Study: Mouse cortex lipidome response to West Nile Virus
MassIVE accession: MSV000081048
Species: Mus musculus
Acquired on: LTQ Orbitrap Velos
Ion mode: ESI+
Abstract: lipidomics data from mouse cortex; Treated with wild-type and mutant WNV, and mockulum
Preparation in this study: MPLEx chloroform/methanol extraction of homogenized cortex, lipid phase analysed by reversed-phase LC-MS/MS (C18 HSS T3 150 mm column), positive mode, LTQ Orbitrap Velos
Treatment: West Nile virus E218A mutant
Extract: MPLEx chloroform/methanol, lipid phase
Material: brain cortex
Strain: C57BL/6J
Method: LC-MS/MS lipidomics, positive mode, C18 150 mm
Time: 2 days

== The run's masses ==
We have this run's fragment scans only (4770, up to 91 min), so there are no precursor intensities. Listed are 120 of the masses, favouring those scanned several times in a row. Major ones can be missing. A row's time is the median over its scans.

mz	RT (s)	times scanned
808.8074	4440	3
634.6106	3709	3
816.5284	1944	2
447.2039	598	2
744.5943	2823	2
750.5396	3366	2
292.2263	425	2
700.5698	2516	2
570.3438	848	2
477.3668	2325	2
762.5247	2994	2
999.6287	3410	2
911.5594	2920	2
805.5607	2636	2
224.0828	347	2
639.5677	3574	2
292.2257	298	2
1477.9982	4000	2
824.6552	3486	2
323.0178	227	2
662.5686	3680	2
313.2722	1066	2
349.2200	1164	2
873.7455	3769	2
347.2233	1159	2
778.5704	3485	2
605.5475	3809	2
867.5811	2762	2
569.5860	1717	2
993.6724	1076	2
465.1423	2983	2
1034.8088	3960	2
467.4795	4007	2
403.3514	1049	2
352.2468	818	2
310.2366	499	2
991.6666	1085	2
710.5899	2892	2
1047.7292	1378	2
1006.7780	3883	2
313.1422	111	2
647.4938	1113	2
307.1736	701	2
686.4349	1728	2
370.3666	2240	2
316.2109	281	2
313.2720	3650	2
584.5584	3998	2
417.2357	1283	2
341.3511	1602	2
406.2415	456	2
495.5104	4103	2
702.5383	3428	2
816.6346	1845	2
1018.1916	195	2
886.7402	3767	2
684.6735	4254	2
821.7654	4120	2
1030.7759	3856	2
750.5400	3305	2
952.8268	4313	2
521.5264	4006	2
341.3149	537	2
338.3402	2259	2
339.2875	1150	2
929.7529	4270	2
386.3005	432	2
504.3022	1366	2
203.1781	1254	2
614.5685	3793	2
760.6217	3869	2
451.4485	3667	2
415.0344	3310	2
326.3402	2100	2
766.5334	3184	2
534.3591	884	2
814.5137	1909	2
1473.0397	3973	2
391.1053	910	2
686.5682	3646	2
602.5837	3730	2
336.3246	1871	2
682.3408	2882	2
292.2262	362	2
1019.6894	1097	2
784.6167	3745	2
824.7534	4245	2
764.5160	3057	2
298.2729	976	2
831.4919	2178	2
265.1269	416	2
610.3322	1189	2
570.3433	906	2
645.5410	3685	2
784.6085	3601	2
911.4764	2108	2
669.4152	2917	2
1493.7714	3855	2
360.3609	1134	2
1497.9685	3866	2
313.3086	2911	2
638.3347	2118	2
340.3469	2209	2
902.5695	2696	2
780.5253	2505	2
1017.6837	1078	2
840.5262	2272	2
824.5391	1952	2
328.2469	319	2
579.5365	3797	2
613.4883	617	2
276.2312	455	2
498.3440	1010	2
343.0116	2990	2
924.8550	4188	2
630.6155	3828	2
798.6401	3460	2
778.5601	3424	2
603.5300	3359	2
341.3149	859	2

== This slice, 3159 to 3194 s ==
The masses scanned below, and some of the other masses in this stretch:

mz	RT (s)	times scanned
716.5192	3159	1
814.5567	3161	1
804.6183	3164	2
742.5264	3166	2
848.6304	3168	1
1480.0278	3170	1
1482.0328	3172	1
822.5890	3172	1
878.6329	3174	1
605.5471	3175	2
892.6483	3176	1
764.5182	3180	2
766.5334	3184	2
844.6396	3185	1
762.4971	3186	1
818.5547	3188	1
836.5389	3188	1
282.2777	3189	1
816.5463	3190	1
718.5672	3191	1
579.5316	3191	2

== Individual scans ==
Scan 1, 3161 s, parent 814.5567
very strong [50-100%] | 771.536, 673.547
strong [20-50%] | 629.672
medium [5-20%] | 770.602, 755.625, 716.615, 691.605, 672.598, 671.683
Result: Tentative composition C44H81NO10P+.

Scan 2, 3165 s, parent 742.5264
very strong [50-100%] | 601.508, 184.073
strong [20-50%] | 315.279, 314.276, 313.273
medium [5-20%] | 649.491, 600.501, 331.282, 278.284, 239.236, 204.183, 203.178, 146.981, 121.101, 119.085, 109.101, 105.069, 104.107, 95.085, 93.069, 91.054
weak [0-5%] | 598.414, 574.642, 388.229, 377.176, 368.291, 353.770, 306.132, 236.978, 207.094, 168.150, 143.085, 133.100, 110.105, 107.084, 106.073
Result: Losses from the precursor: C2H8NO4P to 601.508. Small ions: 119.085 C9H11+, 109.101 C8H13+, 105.069 C8H9+, 95.085 C7H11+, 91.054 C7H7+. No confident formula. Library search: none.

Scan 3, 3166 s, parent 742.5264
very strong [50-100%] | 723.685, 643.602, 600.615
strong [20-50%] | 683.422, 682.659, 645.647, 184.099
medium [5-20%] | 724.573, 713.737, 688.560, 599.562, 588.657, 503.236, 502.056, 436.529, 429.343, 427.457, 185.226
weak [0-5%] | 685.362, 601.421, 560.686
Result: Tentative composition C41H75NO8P+. What was isolated is the M+2 isotope of that ion.

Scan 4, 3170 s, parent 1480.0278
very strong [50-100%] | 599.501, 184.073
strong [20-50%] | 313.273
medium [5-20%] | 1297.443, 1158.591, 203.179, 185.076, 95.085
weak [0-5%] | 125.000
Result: Probably PE 36:4, C41H74NO8P, as [2M+H]+. Another ion of the same compound would help confirm this. (p = 0.86)

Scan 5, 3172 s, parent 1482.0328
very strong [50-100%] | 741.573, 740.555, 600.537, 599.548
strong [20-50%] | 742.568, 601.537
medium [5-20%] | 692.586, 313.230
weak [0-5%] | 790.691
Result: Tentative composition C83H151O17P2+. A better scan would help confirm this. Some main peaks are unassigned, so the spectrum may be mixed.

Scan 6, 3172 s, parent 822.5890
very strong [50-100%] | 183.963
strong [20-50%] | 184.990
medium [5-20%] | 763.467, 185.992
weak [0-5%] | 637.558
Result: Tentative composition C47H83NO8P+.

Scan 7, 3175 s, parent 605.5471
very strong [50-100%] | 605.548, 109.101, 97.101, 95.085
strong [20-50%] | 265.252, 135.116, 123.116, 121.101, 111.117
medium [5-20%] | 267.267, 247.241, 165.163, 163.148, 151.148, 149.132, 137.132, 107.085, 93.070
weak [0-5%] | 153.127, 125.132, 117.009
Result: Ion C39H73O4+, likely [M+H-H2O]+ of C39H74O5; structure open. (p = 0.95) Likely class: Glycerolipids.

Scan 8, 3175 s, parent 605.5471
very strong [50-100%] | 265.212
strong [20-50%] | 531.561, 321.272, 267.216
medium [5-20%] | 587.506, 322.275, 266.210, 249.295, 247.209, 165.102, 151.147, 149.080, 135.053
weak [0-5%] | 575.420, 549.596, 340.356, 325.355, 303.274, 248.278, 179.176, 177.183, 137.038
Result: The ion is C39H73O4+. A better scan would help confirm this.

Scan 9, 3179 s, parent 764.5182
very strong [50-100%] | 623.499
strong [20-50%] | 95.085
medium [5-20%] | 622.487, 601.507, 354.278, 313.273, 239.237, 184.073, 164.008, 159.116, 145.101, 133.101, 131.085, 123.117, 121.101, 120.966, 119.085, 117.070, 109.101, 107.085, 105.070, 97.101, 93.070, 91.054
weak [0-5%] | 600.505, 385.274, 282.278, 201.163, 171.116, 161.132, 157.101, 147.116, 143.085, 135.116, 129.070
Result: Losses from the precursor: C2H8NO4P to 623.499. Fragment formulas: 95.085 C7H11+, 91.054 C7H7+. The ion is C43H75NO8P+.

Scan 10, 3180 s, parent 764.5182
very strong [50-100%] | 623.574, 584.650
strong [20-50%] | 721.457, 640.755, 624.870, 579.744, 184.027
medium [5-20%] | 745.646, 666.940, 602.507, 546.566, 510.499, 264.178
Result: Tentative composition C43H75NO8P+.

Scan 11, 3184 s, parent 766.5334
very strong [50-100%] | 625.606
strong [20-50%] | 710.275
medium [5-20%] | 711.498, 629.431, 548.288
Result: The ion is C43H77NO8P+. A better scan would help confirm this.

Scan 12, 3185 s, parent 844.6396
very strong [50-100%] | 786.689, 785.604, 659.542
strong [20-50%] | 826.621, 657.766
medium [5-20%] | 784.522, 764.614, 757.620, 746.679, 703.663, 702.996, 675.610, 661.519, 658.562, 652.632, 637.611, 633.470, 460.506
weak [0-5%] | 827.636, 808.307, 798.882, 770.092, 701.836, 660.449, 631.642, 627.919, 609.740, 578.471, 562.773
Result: Tentative composition C47H91NO9P+. A better scan would help confirm this.

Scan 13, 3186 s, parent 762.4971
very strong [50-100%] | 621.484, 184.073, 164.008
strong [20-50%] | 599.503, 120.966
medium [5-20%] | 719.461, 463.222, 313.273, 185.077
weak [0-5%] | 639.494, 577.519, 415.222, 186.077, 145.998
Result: Tentative composition C41H74NNaO8P+. (p = 0.74) Likely class: Glycerophospholipids.

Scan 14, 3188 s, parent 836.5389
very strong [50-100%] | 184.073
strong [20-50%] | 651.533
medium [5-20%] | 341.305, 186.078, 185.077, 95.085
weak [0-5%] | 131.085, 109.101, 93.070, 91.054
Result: Lipid: PS 40:6 (C46H78NO10P, [M+H]+).

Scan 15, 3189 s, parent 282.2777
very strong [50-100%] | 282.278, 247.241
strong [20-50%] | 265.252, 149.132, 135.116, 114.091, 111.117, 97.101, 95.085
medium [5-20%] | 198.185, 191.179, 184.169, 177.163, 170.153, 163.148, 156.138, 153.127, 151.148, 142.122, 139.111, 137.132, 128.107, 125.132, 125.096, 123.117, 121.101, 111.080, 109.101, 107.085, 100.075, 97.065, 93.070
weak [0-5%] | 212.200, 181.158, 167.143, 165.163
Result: Losses from the precursor: NH3 to 265.252, H2O + NH3 to 247.241. A weak lead: FA 18:1 amide, C18H35NO, [M+H]+. (p = 0.53)

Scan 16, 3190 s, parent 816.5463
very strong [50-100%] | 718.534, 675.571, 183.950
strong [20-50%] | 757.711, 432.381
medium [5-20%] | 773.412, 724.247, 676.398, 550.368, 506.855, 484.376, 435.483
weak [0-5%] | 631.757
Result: Tentative composition C47H79NO8P+. A better scan would help confirm this.

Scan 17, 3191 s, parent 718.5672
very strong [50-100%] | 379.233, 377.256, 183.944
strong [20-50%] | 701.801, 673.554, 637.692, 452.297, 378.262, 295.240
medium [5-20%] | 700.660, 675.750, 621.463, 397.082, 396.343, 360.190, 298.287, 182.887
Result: Tentative composition C40H81NO7P+. A better scan would help confirm this.

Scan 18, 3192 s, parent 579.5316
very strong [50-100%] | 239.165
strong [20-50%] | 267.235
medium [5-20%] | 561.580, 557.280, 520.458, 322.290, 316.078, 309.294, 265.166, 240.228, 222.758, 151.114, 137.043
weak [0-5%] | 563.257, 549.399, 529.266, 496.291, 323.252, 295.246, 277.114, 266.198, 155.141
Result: The ion is C37H71O4+. A better scan would help confirm this.

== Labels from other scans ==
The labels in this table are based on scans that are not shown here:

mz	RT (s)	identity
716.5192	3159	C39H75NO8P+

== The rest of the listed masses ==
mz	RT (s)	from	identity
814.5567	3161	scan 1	tentatively C44H81NO10P+
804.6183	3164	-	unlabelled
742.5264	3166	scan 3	perhaps an isotope peak of C41H75NO8P+
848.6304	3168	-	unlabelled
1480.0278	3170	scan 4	likely PE 36:4, C41H74NO8P [2M+H]+
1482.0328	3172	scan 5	tentatively C83H151O17P2+ (the spectrum may be mixed)
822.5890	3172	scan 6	perhaps an isotope peak of C47H83NO8P+
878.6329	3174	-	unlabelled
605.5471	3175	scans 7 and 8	probably C39H74O5 [M+H-H2O]+
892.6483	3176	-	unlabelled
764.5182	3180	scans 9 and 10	probably C43H75NO8P+
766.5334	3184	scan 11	probably C43H77NO8P+
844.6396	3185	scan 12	tentatively C47H91NO9P+
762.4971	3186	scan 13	tentatively C41H74NNaO8P+
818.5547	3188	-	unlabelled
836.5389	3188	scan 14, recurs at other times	PS 40:6, C46H78NO10P [M+H]+ (perhaps background, or a peak's tail)
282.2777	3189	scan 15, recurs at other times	tentatively FA 18:1 amide, C18H35NO [M+H]+, usually a lab contaminant (perhaps background, or a peak's tail)
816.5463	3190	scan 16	tentatively C47H79NO8P+
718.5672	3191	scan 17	tentatively C40H81NO7P+
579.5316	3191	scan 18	probably C37H71O4+